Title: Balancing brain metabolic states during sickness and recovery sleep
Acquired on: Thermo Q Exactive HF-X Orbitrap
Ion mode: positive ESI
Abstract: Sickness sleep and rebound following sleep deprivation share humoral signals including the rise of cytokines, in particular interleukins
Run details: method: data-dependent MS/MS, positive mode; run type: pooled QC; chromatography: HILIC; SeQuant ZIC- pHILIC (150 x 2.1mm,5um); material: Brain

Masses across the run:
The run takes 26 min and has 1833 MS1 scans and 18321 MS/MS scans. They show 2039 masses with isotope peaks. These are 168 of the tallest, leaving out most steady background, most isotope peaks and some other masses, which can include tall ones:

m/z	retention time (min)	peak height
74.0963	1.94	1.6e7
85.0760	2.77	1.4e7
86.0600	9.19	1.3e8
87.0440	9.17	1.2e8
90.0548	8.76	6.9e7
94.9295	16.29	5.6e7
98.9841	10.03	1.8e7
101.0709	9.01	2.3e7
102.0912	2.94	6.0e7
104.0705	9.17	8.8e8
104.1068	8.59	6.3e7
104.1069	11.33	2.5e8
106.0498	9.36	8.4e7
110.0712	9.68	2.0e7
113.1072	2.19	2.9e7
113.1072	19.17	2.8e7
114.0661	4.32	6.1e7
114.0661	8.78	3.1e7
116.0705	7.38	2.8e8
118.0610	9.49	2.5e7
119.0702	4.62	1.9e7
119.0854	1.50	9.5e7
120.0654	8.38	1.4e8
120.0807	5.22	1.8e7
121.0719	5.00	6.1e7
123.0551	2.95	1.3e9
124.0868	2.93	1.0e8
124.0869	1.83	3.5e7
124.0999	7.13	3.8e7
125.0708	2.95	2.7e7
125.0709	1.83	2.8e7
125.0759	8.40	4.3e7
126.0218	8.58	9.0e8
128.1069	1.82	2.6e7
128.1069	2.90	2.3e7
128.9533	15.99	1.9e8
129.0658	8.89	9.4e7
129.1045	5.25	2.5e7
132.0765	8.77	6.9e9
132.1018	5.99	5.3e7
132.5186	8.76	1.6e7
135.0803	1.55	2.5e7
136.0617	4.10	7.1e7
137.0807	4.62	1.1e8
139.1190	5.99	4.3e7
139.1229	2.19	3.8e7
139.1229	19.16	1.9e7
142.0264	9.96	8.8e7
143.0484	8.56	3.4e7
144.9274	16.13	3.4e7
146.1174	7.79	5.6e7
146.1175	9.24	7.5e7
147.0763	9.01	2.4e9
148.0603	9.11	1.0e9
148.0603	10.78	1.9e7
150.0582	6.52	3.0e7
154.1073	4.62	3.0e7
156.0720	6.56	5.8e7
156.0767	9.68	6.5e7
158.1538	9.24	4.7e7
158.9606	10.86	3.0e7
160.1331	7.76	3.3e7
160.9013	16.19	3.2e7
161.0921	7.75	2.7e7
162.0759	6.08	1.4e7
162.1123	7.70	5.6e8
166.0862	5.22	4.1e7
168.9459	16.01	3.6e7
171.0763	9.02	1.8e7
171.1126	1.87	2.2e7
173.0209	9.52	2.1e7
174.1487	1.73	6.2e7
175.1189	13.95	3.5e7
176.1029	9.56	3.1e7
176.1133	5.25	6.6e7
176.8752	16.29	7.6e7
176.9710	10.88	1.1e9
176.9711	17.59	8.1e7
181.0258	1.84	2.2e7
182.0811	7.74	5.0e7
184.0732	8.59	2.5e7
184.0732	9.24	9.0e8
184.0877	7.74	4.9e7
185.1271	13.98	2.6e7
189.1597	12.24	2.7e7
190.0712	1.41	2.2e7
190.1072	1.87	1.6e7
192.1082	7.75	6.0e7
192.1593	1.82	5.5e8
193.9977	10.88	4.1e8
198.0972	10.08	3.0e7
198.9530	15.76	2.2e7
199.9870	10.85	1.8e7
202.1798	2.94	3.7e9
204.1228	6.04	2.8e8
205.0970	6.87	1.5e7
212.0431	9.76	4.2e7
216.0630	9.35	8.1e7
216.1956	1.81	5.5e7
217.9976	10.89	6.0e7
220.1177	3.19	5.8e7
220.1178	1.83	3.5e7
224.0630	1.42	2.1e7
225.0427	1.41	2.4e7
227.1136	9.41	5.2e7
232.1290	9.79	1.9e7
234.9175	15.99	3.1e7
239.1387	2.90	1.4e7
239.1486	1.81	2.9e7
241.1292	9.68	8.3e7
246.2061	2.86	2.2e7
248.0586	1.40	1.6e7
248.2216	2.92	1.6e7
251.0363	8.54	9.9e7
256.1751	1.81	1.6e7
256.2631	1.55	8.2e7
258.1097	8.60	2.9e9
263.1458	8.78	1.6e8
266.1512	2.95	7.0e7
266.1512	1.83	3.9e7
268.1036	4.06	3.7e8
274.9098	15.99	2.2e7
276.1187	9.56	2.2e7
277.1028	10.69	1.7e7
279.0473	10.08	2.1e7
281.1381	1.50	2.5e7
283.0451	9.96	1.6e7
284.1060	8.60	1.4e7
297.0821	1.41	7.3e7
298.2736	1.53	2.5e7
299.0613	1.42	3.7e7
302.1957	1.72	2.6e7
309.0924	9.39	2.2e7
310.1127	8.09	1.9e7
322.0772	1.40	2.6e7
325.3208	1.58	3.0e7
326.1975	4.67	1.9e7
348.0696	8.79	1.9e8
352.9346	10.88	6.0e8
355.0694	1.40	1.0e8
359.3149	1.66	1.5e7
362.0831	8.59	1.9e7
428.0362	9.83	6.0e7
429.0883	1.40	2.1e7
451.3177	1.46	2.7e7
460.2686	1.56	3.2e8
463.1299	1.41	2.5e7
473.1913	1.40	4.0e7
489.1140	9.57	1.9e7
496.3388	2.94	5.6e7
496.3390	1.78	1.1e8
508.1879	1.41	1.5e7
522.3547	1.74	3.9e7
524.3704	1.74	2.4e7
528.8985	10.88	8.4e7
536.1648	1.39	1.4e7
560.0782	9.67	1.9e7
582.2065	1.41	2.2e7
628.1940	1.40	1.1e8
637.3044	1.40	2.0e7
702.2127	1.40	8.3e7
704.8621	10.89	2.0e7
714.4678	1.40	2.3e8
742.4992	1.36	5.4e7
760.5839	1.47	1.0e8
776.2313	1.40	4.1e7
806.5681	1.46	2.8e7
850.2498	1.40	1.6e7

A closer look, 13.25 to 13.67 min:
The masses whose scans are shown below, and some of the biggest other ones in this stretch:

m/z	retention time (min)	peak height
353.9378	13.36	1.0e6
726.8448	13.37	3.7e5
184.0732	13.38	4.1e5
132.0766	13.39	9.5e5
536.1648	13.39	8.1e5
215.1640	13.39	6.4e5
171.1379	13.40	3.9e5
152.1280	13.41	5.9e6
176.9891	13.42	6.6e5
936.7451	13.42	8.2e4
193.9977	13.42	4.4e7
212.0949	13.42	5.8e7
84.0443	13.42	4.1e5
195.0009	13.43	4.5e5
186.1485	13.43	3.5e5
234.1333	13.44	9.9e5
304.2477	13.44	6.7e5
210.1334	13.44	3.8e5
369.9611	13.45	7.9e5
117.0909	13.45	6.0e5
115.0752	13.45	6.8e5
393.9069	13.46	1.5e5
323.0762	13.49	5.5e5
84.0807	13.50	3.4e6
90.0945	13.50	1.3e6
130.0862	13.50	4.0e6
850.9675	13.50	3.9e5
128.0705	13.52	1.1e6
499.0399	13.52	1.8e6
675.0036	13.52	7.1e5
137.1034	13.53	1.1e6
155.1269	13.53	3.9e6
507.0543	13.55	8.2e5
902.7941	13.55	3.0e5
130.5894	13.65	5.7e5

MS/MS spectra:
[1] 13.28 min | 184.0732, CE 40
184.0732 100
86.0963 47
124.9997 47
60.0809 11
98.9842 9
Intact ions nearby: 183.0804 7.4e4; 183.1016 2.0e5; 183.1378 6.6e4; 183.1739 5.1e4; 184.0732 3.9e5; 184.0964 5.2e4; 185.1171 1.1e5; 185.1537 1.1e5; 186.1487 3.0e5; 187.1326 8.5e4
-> C5H15NO4P, seen as [M]+; assigned to Phosphocholine, C[N+](C)(C)CCOP(=O)([O-])O.
Assigned peaks:
- 60.0809: C3H10N+ protonated trimethylamine
- 86.0963: C5H12N+ (loss of H3PO4)
- 98.9842: H4O4P+ (loss of C5H11N)
- 124.9997: C2H6O4P+ (loss of C3H9N)
- 184.0732: precursor
Ranked candidates for C5H14NO4P [M]+:
- Phosphocholine, C[N+](C)(C)CCOP(=O)([O-])O: 97%
- other: 3%

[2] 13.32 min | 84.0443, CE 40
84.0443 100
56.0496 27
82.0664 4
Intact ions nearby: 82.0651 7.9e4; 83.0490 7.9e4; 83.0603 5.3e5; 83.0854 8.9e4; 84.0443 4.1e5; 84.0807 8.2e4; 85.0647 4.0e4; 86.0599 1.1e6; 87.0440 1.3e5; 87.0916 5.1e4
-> Composition C4H6NO+; not identified further. Possibly formed in the source.
Assigned peaks:
- 56.0496: C3H6N+ (loss of CO)
- 84.0443: precursor

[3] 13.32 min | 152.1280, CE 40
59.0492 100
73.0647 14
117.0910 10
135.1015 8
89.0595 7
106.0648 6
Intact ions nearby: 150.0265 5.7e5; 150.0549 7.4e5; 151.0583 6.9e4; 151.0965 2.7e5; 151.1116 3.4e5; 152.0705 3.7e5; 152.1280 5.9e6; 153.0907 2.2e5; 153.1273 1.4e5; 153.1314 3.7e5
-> C6H18NO3+; most likely C6H14O3 as [M+NH4]+. No structure assigned.
Assigned peaks:
- 59.0492: C3H7O+
- 73.0647: C4H9O+
- 89.0595: C4H9O2+
- 117.0910: C6H13O2+ (loss of H2O + NH3)
- 135.1015: C6H15O3+ (loss of NH3)

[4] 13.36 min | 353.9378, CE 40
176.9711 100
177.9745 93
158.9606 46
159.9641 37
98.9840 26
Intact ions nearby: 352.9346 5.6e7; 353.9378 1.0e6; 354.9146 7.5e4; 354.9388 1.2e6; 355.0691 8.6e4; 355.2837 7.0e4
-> Likely inorganic or metal-containing ion.

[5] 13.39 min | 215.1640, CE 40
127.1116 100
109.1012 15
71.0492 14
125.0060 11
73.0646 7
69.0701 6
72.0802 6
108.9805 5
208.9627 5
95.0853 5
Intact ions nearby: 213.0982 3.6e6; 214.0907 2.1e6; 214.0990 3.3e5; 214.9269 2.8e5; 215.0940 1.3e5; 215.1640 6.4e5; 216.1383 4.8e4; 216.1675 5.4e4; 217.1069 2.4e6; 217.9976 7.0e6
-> Composition C12H23O3+; not identified further.
Assigned peaks:
- 69.0701: C5H9+
- 71.0492: C4H7O+
- 73.0646: C4H9O+
- 95.0853: C7H11+
- 109.1012: C8H13+
- 127.1116: C8H15O+ (loss of C4H8O2)

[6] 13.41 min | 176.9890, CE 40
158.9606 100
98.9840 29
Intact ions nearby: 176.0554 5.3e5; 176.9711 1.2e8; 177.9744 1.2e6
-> Likely inorganic or metal-containing ion. The spectrum may be mixed.

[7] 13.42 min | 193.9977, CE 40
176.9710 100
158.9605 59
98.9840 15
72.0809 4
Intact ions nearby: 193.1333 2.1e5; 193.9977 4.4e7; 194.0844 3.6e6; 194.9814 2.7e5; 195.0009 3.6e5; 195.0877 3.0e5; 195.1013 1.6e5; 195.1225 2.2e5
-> [M+NH4]+ of CH6O6P2, probably Medronic acid, O=P(O)(O)CP(=O)(O)O.
Assigned peaks:
- 158.9605: CH5O5P2+ (loss of H2O + NH3)
- 176.9710: CH7O6P2+ (loss of NH3)
Ranked candidates for CH6O6P2 [M+NH4]+:
- Medronic acid, O=P(O)(O)CP(=O)(O)O: 80%
- other: 20%

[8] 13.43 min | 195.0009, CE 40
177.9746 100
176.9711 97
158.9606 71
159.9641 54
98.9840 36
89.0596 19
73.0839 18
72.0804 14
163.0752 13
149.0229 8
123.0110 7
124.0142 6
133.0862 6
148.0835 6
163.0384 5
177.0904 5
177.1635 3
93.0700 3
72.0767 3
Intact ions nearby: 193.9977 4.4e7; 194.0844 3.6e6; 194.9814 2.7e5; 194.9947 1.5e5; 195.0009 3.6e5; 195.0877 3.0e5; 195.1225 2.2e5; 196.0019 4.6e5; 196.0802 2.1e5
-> Composition CH10NO6P2+; not identified further. The selected precursor is its M+1 isotope peak. The spectrum may be mixed.

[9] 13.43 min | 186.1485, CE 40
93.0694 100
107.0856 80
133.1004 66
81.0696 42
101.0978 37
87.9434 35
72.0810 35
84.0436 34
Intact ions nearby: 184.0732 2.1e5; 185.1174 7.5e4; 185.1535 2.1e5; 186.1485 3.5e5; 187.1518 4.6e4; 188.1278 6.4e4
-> Composition C10H20NO2+; not identified further.
Assigned peaks:
- 72.0810: C4H10N+
- 81.0696: C6H9+
- 84.0436: C4H6NO+
- 93.0694: C7H9+
- 107.0856: C8H11+
- 133.1004: C10H13+ (loss of 2 H2O + NH3)

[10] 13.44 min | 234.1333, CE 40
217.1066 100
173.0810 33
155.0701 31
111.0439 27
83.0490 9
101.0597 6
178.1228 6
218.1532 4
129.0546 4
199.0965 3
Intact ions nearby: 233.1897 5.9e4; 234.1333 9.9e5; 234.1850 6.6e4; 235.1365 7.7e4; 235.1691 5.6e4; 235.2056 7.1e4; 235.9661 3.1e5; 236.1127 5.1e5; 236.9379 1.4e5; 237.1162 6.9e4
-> Composition C10H20NO5+; not identified further.
Assigned peaks:
- 83.0490: C5H7O+
- 101.0597: C5H9O2+
- 111.0439: C6H7O2+
- 155.0701: C8H11O3+
- 173.0810: C8H13O4+ (loss of C2H7NO)
- 217.1066: C10H17O5+ (loss of NH3)

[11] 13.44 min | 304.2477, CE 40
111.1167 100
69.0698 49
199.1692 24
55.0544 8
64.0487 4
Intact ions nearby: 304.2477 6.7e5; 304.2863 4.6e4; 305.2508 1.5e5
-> Composition C16H34NO4+; not identified further.
Assigned peaks:
- 55.0544: C4H7+
- 69.0698: C5H9+
- 111.1167: C8H15+
- 199.1692: C12H23O2+

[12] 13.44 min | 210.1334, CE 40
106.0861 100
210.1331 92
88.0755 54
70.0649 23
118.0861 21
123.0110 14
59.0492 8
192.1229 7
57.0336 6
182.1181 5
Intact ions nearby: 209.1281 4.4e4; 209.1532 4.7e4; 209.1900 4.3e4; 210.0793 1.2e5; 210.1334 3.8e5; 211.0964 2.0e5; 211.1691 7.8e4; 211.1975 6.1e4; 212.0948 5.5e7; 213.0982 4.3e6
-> Composition C8H20NO5+; not identified further.
Assigned peaks:
- 57.0336: C3H5O+
- 59.0492: C3H7O+
- 70.0649: C4H8N+
- 88.0755: C4H10NO+
- 106.0861: C4H12NO2+
- 118.0861: C5H12NO2+ (loss of C3H8O3)
- 192.1229: C8H18NO4+ (loss of H2O)
- 210.1331: precursor

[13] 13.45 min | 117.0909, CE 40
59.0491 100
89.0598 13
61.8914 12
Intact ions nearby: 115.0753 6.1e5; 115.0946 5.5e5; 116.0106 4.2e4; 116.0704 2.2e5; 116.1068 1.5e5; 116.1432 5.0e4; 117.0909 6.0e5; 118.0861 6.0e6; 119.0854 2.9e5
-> Composition C6H13O2+; not identified further.
Assigned peaks:
- 59.0491: C3H7O+ (loss of C3H6O)
- 89.0598: C4H9O2+ (loss of C2H4)

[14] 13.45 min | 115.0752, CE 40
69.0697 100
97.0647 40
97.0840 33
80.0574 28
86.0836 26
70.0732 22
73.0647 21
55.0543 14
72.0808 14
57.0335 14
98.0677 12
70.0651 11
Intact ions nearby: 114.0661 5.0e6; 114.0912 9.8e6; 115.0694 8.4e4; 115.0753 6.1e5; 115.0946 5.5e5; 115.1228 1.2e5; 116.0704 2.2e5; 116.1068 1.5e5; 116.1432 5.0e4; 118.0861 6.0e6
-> Losses from the precursor: H2O to 97.0647, CH2O2 to 69.0697. Small ions: 97.0647 C6H9O+, 73.0647 C4H9O+, 70.0651 C4H8N+, 69.0697 C5H9+, 57.0335 C3H5O+, 55.0543 C4H7+. The spectrum may be mixed.

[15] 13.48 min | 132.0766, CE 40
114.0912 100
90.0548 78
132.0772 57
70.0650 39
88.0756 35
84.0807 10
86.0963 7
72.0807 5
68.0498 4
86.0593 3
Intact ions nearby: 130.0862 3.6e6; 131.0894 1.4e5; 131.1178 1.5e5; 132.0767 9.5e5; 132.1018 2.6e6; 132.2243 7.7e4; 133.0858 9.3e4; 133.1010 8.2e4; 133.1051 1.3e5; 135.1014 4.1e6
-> Composition C4H10N3O2+; not identified further. The spectrum may be mixed.

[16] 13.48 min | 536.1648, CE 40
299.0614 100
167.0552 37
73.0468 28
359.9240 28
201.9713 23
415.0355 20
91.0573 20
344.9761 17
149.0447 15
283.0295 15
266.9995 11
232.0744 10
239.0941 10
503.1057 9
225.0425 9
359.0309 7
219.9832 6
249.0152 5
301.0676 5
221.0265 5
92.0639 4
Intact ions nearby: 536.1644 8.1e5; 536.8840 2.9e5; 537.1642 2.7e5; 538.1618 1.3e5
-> Likely siloxane background ion.

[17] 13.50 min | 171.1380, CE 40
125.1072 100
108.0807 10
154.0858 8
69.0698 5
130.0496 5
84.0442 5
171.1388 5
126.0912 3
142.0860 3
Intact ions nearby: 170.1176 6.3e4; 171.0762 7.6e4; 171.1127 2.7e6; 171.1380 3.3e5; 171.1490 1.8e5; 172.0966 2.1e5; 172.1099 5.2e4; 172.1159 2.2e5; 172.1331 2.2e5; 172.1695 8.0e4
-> Best ion formula, uncertain: C10H19O2+. The spectrum may be mixed.

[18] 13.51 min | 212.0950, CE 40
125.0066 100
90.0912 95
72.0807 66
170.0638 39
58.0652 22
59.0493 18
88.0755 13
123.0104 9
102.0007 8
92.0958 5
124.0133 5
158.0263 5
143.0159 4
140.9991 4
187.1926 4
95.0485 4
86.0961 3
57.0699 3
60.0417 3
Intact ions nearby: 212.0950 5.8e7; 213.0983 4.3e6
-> C7H18NO4S+; most likely C7H17NO4S as [M+H]+. No structure assigned.
Assigned peaks:
- 58.0652: C3H8N+
- 59.0493: C3H7O+
- 72.0807: C4H10N+
- 88.0755: C4H10NO+
- 90.0912: C4H12NO+
- 102.0007: C3H4NOS+
- 123.0104: C3H7O3S+ (loss of C4H11NO)
Ranked candidates for C7H17NO4S [M+H]+:
- C[N+](C)(CCO)CCCS(=O)(=O)[O-]: 34%
- CCN(CCO)CCCS(=O)(=O)O (in silico): 4%
- other: 62%

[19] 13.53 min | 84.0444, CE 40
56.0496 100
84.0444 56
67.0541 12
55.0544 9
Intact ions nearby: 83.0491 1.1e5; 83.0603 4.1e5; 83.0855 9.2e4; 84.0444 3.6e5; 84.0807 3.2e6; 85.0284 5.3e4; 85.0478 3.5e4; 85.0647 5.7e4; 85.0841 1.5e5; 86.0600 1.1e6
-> C4H6NO+; most likely C4H5NO as [M+H]+. No structure assigned. The spectrum may be mixed.
Assigned peaks:
- 56.0496: C3H6N+ (loss of CO)
- 84.0444: precursor

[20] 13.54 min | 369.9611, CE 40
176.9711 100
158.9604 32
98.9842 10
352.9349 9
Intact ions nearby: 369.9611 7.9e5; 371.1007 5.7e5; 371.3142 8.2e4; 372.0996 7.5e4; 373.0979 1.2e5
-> Likely inorganic or metal-containing ion.

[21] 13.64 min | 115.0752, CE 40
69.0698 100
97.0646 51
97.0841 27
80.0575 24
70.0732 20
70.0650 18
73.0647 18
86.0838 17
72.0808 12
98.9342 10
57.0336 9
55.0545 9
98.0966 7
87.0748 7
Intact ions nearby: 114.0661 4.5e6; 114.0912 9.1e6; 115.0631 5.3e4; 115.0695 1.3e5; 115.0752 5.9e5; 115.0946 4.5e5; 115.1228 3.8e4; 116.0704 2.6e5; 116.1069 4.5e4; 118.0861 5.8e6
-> Losses from the precursor: H2O to 97.0646, CH2O2 to 69.0698. Small ions: 97.0646 C6H9O+, 73.0647 C4H9O+, 70.0650 C4H8N+, 69.0698 C5H9+, 57.0336 C3H5O+, 55.0545 C4H7+. The spectrum may be mixed.

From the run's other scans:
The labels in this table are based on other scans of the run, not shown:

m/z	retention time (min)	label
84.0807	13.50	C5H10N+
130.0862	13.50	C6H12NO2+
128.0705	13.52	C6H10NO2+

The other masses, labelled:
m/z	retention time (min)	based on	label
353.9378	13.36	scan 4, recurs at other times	probably an inorganic or metal-containing ion (perhaps background, or a peak's tail)
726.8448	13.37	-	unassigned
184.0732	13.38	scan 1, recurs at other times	Phosphocholine, C5H15NO4P [M]+ (perhaps background, or a peak's tail)
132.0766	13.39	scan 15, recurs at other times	probably C4H10N3O2+ (the spectrum may be mixed) (perhaps background, or a peak's tail)
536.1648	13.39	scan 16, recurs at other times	probably a siloxane background ion (perhaps background, or a peak's tail)
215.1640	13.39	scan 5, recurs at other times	C12H23O3+ (perhaps background, or a peak's tail)
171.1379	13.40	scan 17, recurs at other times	tentatively C10H19O2+ (the spectrum may be mixed) (perhaps background, or a peak's tail)
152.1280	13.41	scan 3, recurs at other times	probably C6H14O3 [M+NH4]+ (perhaps background, or a peak's tail)
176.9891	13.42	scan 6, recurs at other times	probably an inorganic or metal-containing ion (perhaps background, or a peak's tail)
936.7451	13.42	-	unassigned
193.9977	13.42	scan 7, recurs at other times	likely Medronic acid, CH6O6P2 [M+NH4]+ (perhaps background, or a peak's tail)
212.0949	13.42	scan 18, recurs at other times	probably C7H17NO4S [M+H]+ (perhaps background, or a peak's tail)
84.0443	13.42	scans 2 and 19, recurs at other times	probably C4H5NO [M+H]+ (the spectrum may be mixed) (perhaps background, or a peak's tail)
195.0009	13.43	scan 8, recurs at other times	perhaps an isotope peak of CH10NO6P2+ (perhaps background, or a peak's tail)
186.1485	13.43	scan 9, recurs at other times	C10H20NO2+ (perhaps background, or a peak's tail)
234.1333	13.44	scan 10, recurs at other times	C10H20NO5+ (perhaps background, or a peak's tail)
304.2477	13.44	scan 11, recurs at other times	C16H34NO4+ (perhaps background, or a peak's tail)
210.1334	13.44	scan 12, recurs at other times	C8H20NO5+ (perhaps background, or a peak's tail)
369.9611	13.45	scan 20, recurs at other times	probably an inorganic or metal-containing ion (perhaps background, or a peak's tail)
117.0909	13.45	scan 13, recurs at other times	C6H13O2+ (perhaps background, or a peak's tail)
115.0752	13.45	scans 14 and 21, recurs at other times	unassigned (perhaps background, or a peak's tail)
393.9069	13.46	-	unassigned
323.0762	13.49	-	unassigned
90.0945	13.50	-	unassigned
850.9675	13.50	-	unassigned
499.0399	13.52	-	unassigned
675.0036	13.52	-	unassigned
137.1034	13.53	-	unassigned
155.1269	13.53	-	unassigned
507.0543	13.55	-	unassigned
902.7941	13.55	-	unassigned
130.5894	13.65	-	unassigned